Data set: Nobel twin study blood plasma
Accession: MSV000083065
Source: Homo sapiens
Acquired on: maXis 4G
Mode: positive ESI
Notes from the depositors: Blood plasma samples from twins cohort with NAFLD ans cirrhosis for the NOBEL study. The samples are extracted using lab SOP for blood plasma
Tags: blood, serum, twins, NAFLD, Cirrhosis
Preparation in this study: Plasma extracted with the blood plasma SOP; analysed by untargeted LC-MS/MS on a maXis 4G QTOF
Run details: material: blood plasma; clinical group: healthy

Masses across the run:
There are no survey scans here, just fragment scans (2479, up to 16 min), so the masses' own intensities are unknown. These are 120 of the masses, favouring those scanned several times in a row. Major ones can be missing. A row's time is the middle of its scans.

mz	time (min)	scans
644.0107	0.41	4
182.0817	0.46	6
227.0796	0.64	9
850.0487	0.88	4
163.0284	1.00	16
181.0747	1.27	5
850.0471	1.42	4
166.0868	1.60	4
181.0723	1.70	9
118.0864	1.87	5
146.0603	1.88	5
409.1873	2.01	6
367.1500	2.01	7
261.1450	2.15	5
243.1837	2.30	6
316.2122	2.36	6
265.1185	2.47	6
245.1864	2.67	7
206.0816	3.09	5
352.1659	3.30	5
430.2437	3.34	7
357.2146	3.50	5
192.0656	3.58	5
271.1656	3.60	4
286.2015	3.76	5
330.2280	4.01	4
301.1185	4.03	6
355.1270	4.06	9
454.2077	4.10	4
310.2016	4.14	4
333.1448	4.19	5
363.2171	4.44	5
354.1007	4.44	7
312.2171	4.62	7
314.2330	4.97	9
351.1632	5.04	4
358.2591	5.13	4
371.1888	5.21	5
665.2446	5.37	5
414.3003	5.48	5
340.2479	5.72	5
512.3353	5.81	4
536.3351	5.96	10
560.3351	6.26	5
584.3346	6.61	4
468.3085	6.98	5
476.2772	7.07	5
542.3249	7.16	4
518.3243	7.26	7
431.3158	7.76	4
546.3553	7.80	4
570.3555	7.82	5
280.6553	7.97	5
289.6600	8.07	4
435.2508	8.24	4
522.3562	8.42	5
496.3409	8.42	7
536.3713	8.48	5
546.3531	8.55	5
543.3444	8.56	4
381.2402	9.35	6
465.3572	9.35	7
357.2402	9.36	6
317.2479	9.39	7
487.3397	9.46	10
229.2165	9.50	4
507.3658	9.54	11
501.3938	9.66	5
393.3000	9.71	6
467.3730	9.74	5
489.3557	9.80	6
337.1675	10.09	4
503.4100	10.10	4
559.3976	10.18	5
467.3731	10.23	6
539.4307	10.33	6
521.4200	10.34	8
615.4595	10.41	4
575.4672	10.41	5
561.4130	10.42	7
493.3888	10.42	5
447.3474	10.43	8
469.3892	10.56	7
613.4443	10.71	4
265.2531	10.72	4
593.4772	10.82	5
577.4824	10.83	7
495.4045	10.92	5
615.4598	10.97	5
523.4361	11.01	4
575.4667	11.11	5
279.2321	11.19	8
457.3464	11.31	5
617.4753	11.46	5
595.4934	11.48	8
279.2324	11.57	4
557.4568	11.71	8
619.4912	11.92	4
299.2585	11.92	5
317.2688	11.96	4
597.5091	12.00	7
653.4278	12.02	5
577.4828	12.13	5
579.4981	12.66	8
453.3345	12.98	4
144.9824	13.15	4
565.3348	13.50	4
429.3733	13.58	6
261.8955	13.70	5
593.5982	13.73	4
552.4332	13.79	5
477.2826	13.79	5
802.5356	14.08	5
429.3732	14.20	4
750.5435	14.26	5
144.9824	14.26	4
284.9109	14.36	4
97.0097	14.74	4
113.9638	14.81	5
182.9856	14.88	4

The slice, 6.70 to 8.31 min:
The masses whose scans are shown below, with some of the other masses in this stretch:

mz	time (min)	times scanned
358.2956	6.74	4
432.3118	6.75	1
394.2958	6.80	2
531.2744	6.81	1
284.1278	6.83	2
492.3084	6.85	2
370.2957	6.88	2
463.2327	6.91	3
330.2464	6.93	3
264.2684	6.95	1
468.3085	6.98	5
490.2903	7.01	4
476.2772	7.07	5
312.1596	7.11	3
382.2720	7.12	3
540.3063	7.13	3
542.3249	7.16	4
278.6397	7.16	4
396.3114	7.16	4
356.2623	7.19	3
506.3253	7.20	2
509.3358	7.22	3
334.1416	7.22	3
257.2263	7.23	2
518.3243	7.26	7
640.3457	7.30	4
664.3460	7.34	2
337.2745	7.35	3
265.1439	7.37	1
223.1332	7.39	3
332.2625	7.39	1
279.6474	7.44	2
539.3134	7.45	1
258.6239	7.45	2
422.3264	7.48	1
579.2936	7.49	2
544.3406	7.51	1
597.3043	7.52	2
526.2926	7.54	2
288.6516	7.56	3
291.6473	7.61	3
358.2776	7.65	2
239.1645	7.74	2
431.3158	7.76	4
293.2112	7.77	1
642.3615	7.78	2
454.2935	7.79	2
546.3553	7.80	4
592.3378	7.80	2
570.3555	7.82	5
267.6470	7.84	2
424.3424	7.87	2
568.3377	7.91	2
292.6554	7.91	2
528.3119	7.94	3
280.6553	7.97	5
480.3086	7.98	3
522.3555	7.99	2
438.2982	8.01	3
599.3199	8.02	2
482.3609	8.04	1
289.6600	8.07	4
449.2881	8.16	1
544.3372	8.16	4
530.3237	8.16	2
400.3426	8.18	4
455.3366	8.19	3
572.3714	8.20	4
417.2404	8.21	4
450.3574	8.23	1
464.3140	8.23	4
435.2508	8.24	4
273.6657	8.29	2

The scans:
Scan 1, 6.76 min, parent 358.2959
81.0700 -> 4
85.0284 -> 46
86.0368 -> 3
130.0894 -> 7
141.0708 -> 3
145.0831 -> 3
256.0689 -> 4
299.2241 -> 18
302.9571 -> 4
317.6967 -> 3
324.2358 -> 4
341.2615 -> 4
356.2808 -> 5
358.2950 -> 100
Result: Composition C20H40NO4+; not identified further. Estimated probability 0.92. Likely class: Fatty Acyls.
Fragment ions:
81.0700 C6H9+
85.0284 C4H5O2+
141.0708 C11H9+
358.2950 C20H40NO4+ (precursor)

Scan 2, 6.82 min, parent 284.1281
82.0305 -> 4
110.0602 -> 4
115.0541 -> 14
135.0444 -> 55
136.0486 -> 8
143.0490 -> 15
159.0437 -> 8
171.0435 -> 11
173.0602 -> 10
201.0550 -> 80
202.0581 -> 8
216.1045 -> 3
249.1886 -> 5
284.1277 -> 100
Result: Composition C17H18NO3+; not identified further. Estimated probability 1.00. Likely class: Benzodioxoles.
Fragment ions:
110.0602 C6H8NO+
115.0541 C9H7+
135.0444 C8H7O2+
143.0490 C10H7O+
159.0437 C10H7O2+
171.0435 C11H7O2+
173.0602 C11H9O2+
201.0550 C12H9O3+ (C5H9N lost)
284.1277 C17H18NO3+ (precursor)

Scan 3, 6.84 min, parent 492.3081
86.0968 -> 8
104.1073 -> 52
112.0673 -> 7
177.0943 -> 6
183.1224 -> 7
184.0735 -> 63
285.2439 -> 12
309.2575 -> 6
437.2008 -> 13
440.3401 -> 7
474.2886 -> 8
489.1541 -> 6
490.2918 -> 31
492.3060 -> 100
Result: LPC 16:2, C24H46NO7P, [M+H]+; lysophosphatidylcholine by its class-specific fragments.
Fragment ions:
86.0968 C5H12N+
104.1073 C5H14NO+
184.0735 C5H15NO4P+
285.2439 C17H33O3+
309.2575 C23H33+
492.3060 C24H47NO7P+ (precursor)

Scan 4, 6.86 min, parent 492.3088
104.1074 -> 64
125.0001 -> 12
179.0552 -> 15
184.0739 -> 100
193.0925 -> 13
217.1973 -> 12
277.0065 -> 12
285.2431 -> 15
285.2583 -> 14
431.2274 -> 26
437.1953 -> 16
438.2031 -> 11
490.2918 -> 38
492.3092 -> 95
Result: LPC 16:2, C24H46NO7P, [M+H]+; lysophosphatidylcholine by its class-specific fragments.
Fragment ions:
104.1074 C5H14NO+
125.0001 C2H6O4P+
184.0739 C5H15NO4P+
285.2431 C17H33O3+
285.2583 C21H33+
492.3092 C24H47NO7P+ (precursor)

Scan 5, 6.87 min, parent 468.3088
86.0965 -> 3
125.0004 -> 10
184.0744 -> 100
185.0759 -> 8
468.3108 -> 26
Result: Composition C22H47NO7P+; not identified further. Estimated probability 1.00. Likely class: Glycerophospholipids.
Fragment ions:
125.0004 C2H6O4P+
184.0744 C5H15NO4P+
468.3108 C22H47NO7P+ (precursor)

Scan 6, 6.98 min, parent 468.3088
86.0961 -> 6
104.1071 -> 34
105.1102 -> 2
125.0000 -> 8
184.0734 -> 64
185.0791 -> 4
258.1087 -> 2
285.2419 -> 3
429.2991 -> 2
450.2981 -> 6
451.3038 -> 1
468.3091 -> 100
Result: lysophosphatidylcholine; LPC 14:0; C22H46NO7P; [M+H]+.
Fragment ions:
86.0961 C5H12N+
104.1071 C5H14NO+
125.0000 C2H6O4P+
184.0734 C5H15NO4P+
285.2419 C17H33O3+
450.2981 C22H45NO6P+ (H2O lost)
468.3091 C22H47NO7P+ (precursor)

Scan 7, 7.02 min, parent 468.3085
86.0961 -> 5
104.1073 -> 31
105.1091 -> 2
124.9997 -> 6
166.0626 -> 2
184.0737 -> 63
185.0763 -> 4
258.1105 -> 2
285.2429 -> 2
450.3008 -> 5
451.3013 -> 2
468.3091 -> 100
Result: LPC 14:0, C22H46NO7P, [M+H]+; lysophosphatidylcholine by its class-specific fragments. Branching and the place of the chain on the backbone are not determined.
Fragment ions:
86.0961 C5H12N+
104.1073 C5H14NO+
124.9997 C2H6O4P+
184.0737 C5H15NO4P+
468.3091 C22H47NO7P+ (precursor)

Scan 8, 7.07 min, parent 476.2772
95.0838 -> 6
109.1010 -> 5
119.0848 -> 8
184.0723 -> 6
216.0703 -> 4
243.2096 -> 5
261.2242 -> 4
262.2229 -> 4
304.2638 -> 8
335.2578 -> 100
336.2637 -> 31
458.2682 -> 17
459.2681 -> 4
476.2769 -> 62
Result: Composition C23H43NO7P+; not identified further. Estimated probability 1.00. Likely class: Glycerophospholipids.
Fragment ions:
109.1010 C8H13+
119.0848 C9H11+
304.2638 C20H34NO+
335.2578 C21H35O3+
458.2682 C23H41NO6P+ (H2O lost)
476.2769 C23H43NO7P+ (precursor)

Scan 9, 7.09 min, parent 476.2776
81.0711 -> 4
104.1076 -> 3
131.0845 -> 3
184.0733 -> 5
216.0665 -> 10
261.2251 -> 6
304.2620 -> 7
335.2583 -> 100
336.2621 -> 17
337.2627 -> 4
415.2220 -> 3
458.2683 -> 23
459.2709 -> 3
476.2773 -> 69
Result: Fragments are those of a lysophosphatidylethanolamine. Mass fits LPE 18:3, C23H42NO7P, as [M+H]+.
Fragment ions:
216.0665 C12H10NO3+
335.2583 C21H35O3+
458.2683 C23H41NO6P+ (H2O lost)
476.2773 C23H43NO7P+ (precursor)

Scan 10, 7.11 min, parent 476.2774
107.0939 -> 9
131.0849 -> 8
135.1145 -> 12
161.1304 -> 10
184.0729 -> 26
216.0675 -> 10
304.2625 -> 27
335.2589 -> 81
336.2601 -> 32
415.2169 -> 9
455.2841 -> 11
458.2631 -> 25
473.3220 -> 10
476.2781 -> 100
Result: Composition C23H43NO7P+; not identified further. Estimated probability 0.98.
Fragment ions:
131.0849 C10H11+
184.0729 C5H15NO4P+
304.2625 C20H34NO+
335.2589 C21H35O3+
476.2781 C23H43NO7P+ (precursor)

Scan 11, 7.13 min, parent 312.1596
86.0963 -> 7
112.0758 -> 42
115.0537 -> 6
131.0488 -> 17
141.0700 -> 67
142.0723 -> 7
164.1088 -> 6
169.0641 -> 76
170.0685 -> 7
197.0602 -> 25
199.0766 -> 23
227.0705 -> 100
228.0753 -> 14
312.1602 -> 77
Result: Composition C19H22NO3+; not identified further. Estimated probability 1.00. Likely class: Benzodioxoles.
Fragment ions:
86.0963 C5H12N+
112.0758 C6H10NO+
115.0537 C9H7+
131.0488 C9H7O+
141.0700 C11H9+
169.0641 C12H9O+
197.0602 C13H9O2+
227.0705 C14H11O3+ (C5H11N lost)
312.1602 C19H22NO3+ (precursor)

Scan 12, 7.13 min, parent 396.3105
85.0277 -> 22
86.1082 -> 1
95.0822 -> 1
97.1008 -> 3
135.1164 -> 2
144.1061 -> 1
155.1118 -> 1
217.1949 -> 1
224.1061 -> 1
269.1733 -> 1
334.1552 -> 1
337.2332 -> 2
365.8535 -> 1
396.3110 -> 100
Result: Composition C23H42NO4+; not identified further. Estimated probability 0.92. Likely class: Fatty Acyls.
Fragment ions:
85.0277 C4H5O2+
97.1008 C7H13+
135.1164 C10H15+
217.1949 C16H25+
396.3110 C23H42NO4+ (precursor)

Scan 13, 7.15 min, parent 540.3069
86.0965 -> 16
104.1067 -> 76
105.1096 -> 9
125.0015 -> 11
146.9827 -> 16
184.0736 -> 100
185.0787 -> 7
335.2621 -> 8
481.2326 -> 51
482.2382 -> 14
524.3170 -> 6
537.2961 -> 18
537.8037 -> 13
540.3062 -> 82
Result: Composition C26H48NNaO7P+; not identified further. Estimated probability 0.99. Likely class: Glycerophospholipids.
Fragment ions:
86.0965 C5H12N+
104.1067 C5H14NO+
146.9827 C2H5NaO4P+
481.2326 C23H39NaO7P+ (C3H9N lost)
540.3062 C26H48NNaO7P+ (precursor)

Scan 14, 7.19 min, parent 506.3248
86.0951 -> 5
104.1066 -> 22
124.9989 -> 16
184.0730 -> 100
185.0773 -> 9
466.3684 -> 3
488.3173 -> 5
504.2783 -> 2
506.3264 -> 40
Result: Lipid: LPC 17:2 (C25H48NO7P, [M+H]+).
Fragment ions:
104.1066 C5H14NO+
184.0730 C5H15NO4P+
506.3264 C25H49NO7P+ (precursor)

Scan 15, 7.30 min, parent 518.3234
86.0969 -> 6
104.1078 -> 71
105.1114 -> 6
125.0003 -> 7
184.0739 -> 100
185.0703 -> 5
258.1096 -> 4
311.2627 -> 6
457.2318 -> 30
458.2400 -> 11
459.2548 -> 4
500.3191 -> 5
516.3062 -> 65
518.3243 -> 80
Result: Ion C26H49NO7P+, likely [M+H]+ of C26H48NO7P; structure open. Estimated probability 0.80. Likely class: Glycerophospholipids.
Fragment ions:
86.0969 C5H12N+
104.1078 C5H14NO+
125.0003 C2H6O4P+
184.0739 C5H15NO4P+
518.3243 C26H49NO7P+ (precursor)

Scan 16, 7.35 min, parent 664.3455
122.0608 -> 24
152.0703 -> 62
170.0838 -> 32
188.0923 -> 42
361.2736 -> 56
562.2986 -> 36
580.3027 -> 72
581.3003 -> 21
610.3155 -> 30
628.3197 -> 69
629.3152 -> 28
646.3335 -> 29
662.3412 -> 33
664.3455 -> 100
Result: Tentative composition C31H55NO12P+. A better scan would help confirm this. Estimated probability 0.72.
Fragment ions:
122.0608 C7H8NO+
152.0703 C8H10NO2+
188.0923 C8H14NO4+
361.2736 C23H37O3+
562.2986 C23H49NO12P+
580.3027 C30H47NO8P+
610.3155 C31H49NO9P+ (3 H2O lost)
646.3335 C31H53NO11P+ (H2O lost)

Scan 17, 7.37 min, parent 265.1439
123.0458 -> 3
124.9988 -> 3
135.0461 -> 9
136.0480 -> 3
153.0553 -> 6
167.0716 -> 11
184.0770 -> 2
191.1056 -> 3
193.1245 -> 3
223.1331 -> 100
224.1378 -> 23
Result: Ion C15H21O4+, likely [M+H]+ of C15H20O4; structure open. A better scan would help confirm this. Estimated probability 0.85.
Fragment ions:
153.0553 C8H9O3+
223.1331 C13H19O3+ (C2H2O lost)

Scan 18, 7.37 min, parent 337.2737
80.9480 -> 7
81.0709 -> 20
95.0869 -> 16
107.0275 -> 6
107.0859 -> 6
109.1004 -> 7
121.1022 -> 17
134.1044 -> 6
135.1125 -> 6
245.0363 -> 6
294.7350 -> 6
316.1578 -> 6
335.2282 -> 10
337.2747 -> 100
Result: Tentatively Pregnanetriol, CC(O)C1(O)CCC2C3CCC4CC(O)CCC4(C)C3CCC21C (C21H36O3, [M+H]+).

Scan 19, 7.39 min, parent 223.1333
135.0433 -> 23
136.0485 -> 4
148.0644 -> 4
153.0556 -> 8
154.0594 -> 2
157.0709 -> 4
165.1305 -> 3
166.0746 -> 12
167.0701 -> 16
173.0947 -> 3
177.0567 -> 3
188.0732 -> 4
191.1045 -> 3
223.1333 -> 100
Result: Composition C13H19O3+; not identified further. Estimated probability 0.95.
Fragment ions:
135.0433 C8H7O2+ (C5H12O lost)
153.0556 C8H9O3+ (C5H10 lost)
167.0701 C9H11O3+ (C4H8 lost)
223.1333 C13H19O3+ (precursor)

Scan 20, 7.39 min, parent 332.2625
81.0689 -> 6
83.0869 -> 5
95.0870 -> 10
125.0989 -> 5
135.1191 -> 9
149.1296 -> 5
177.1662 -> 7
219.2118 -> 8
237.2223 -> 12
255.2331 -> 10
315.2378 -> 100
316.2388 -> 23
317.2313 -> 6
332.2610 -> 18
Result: Tentative composition C18H38NO2S+. A better scan would help confirm this.

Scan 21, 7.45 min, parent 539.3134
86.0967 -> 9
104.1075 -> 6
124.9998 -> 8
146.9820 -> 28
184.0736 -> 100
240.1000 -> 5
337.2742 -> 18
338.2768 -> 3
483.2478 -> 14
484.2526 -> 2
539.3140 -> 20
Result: Low-mass fragments fit 104.1075 C5H14NO+, 86.0967 C5H12N+.

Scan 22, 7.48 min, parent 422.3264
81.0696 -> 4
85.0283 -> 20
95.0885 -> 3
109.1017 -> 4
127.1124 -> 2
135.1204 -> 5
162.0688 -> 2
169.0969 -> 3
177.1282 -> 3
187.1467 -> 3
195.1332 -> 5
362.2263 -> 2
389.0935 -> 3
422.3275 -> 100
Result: Composition C25H44NO4+; not identified further. Estimated probability 0.99.
Fragment ions:
81.0696 C6H9+
85.0283 C4H5O2+
109.1017 C8H13+
127.1124 C8H15O+
177.1282 C12H17O+
422.3275 C25H44NO4+ (precursor)

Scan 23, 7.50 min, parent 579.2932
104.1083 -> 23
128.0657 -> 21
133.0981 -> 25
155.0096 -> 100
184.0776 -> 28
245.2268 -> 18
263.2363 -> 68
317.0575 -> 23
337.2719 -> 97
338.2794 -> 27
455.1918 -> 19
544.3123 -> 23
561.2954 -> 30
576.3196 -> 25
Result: Tentative composition C32H44NaO8+.

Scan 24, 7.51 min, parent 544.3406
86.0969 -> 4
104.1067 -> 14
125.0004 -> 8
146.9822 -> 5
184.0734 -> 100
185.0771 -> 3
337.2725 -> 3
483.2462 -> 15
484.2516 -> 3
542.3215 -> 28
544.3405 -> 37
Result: Probably LPC 20:4, C28H50NO7P, as [M+H]+. Estimated probability 0.73.
Fragment ions:
104.1067 C5H14NO+
125.0004 C2H6O4P+
184.0734 C5H15NO4P+
544.3405 C28H51NO7P+ (precursor)

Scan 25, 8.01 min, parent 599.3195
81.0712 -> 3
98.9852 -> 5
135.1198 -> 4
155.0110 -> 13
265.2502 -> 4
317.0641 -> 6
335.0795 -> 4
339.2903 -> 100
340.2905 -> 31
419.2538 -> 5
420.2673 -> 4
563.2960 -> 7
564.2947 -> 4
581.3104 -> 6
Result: Ion C27H52O12P+, likely [M+H]+ of C27H51O12P; structure open. Estimated probability 0.95. Likely class: Glycerophospholipids.
Fragment ions:
98.9852 H4O4P+
155.0110 C3H8O5P+
317.0641 C9H18O10P+
339.2903 C21H39O3+
563.2960 C27H48O10P+ (2 H2O lost)
581.3104 C27H50O11P+ (H2O lost)

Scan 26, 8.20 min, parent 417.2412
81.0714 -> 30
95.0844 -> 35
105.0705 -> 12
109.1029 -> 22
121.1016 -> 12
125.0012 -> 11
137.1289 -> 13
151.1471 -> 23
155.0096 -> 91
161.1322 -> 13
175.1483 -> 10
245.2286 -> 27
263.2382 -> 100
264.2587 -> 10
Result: Tentative composition C21H38O6P+. Estimated probability 0.58.
Fragment ions:
105.0705 C8H9+
121.1016 C9H13+
155.0096 C3H8O5P+
161.1322 C12H17+
175.1483 C13H19+
263.2382 C18H31O+

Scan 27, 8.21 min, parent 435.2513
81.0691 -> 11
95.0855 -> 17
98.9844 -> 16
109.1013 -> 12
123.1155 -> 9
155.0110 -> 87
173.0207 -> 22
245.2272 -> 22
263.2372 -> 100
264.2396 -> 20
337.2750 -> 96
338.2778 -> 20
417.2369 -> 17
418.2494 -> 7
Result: Tentatively the lipid LPA 18:2 (C21H39O7P, [M+H]+). Estimated probability 0.54.
Fragment ions:
81.0691 C6H9+
95.0855 C7H11+
98.9844 H4O4P+
109.1013 C8H13+
155.0110 C3H8O5P+
173.0207 C3H10O6P+
245.2272 C18H29+
263.2372 C18H31O+
337.2750 C21H37O3+ (H3PO4 lost)

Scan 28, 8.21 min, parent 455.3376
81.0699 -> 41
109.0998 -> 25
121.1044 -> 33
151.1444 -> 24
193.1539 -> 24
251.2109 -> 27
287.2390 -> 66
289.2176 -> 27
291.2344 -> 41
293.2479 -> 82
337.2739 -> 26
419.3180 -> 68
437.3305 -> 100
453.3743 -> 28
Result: Tentative composition C26H47O6+. A better scan would help confirm this.

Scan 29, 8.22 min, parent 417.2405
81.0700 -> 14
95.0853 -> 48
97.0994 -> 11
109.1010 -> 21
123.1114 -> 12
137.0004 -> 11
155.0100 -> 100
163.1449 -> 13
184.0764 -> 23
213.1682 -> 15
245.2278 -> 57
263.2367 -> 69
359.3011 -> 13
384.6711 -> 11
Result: Appears at about the same time as scan 27, and together they fit one molecule, C21H39O7P, as [M+H]+ there and [M+H-H2O]+ here. That would make the ion C21H38O6P+.
Fragment ions:
81.0700 C6H9+
95.0853 C7H11+
109.1010 C8H13+
137.0004 C3H6O4P+
155.0100 C3H8O5P+
263.2367 C18H31O+

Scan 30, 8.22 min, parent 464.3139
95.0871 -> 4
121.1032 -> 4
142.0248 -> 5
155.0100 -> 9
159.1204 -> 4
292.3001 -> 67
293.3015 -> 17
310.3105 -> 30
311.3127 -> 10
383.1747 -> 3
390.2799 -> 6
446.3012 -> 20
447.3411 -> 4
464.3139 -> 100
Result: Tentatively the lipid LPE O-18:2 (C23H46NO6P, [M+H]+). A better scan would help confirm this. Estimated probability 0.54.
Fragment ions:
155.0100 C3H8O5P+
292.3001 C20H38N+
310.3105 C20H40NO+
446.3012 C23H45NO5P+ (H2O lost)
464.3139 C23H47NO6P+ (precursor)

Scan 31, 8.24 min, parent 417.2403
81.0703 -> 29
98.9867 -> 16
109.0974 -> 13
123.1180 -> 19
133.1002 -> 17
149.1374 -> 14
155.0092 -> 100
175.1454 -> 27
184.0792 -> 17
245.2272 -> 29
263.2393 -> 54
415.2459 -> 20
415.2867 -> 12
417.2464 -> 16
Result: Comes out with scan 27, and the two masses fit one molecule, C21H39O7P, as [M+H]+ there and [M+H-H2O]+ here. So this ion is probably C21H38O6P+.

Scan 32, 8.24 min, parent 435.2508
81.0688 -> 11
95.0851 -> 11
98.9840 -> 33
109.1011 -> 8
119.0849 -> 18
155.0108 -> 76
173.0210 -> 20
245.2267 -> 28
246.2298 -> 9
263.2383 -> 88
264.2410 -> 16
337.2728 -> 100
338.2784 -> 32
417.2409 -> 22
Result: Tentatively the lipid LPA 18:2 (C21H39O7P, [M+H]+). Estimated probability 0.56.
Fragment ions:
95.0851 C7H11+
98.9840 H4O4P+
109.1011 C8H13+
119.0849 C9H11+
155.0108 C3H8O5P+
173.0210 C3H10O6P+
245.2267 C18H29+
263.2383 C18H31O+
337.2728 C21H37O3+ (H3PO4 lost)
417.2409 C21H38O6P+ (H2O lost)

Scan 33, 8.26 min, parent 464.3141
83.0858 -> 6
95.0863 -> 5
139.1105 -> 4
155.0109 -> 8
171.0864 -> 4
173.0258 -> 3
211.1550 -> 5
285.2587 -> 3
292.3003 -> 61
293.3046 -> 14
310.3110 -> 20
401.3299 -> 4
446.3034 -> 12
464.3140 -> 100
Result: Tentatively the lipid LPE O-18:2 (C23H46NO6P, [M+H]+). Estimated probability 0.58.
Fragment ions:
83.0858 C6H11+
95.0863 C7H11+
155.0109 C3H8O5P+
285.2587 C21H33+
292.3003 C20H38N+
310.3110 C20H40NO+
446.3034 C23H45NO5P+ (H2O lost)
464.3140 C23H47NO6P+ (precursor)

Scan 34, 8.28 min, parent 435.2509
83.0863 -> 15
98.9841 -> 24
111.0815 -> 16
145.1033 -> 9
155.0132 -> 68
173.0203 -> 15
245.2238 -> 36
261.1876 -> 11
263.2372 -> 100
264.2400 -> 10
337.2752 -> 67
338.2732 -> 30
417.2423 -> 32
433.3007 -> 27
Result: Tentatively the lipid LPA 18:2 (C21H39O7P, [M+H]+). Estimated probability 0.51.
Fragment ions:
83.0863 C6H11+
98.9841 H4O4P+
111.0815 C7H11O+
173.0203 C3H10O6P+
263.2372 C18H31O+
337.2752 C21H37O3+ (H3PO4 lost)
417.2423 C21H38O6P+ (H2O lost)

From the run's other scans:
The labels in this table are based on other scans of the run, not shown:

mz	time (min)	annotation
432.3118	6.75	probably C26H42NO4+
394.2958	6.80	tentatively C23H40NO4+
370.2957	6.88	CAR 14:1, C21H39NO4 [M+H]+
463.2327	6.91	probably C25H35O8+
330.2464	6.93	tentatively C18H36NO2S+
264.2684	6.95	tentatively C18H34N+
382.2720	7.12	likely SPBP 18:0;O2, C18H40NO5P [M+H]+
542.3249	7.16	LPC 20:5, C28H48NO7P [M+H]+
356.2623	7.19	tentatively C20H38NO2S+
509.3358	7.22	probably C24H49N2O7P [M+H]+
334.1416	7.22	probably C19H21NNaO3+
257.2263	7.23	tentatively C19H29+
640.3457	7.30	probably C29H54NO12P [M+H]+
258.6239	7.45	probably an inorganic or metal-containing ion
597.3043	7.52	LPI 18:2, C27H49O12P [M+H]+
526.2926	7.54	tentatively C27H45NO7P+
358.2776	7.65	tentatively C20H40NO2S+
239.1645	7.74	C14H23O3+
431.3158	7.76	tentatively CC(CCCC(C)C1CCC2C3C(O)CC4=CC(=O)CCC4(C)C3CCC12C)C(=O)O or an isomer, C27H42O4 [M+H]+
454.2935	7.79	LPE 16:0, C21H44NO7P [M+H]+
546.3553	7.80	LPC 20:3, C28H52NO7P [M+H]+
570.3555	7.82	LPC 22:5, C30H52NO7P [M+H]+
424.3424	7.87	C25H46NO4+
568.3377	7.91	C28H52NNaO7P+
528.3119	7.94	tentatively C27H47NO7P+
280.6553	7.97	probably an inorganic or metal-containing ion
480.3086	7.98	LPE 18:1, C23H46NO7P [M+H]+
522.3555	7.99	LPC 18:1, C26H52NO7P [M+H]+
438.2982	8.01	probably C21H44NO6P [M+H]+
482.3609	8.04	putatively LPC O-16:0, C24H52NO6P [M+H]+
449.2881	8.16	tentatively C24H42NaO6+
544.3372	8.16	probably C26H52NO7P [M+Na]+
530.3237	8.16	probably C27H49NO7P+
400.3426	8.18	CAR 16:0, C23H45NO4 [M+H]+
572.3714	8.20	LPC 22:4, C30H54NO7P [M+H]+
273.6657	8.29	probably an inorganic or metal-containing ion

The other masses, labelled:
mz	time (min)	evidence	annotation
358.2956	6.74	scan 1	C20H40NO4+
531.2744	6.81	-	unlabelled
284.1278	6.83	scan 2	C17H18NO3+
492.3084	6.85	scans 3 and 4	LPC 16:2, C24H46NO7P [M+H]+
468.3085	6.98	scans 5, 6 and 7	LPC 14:0, C22H46NO7P [M+H]+
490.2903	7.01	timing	probably [M+Na]+ of the molecule that gives 468.3085 (LPC 14:0)
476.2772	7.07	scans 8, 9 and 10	LPE 18:3, C23H42NO7P [M+H]+
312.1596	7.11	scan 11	C19H22NO3+
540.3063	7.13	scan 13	C26H48NNaO7P+
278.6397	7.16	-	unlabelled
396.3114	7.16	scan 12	C23H42NO4+
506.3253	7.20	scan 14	LPC 17:2, C25H48NO7P [M+H]+
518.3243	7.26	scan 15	probably C26H48NO7P [M+H]+
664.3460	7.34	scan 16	tentatively C31H55NO12P+
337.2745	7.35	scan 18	tentatively Pregnanetriol, C21H36O3 [M+H]+
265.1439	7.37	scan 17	probably C15H20O4 [M+H]+
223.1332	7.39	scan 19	C13H19O3+
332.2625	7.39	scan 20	tentatively C18H38NO2S+
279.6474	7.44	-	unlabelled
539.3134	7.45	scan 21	unlabelled
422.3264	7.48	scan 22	C25H44NO4+
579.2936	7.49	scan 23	tentatively C32H44NaO8+
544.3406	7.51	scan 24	likely LPC 20:4, C28H50NO7P [M+H]+
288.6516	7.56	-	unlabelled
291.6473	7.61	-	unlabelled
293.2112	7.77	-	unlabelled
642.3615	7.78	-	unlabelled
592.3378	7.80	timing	probably [M+Na]+ of the molecule that gives 570.3555 (LPC 22:5)
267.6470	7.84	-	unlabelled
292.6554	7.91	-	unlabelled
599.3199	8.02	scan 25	probably C27H51O12P [M+H]+
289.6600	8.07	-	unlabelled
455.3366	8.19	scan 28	tentatively C26H47O6+
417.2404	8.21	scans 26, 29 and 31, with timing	probably [M+H-H2O]+ of the molecule that gives 435.2508 (tentatively LPA 18:2)
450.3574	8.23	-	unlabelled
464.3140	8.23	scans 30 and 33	tentatively LPE O-18:2, C23H46NO6P [M+H]+
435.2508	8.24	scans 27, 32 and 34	tentatively LPA 18:2, C21H39O7P [M+H]+

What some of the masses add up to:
- At 6.98 min, 2 masses probably come from one molecule, LPC 14:0 (C22H46NO7P): 468.3085 [M+H]+ and 490.2903 [M+Na]+.
- At 7.82 min, 2 masses probably come from one molecule, LPC 22:5 (C30H52NO7P): 570.3555 [M+H]+ and 592.3378 [M+Na]+.
- At 8.24 min, 2 masses probably come from one molecule, tentatively LPA 18:2 (C21H39O7P): 435.2508 [M+H]+ and 417.2404 [M+H-H2O]+.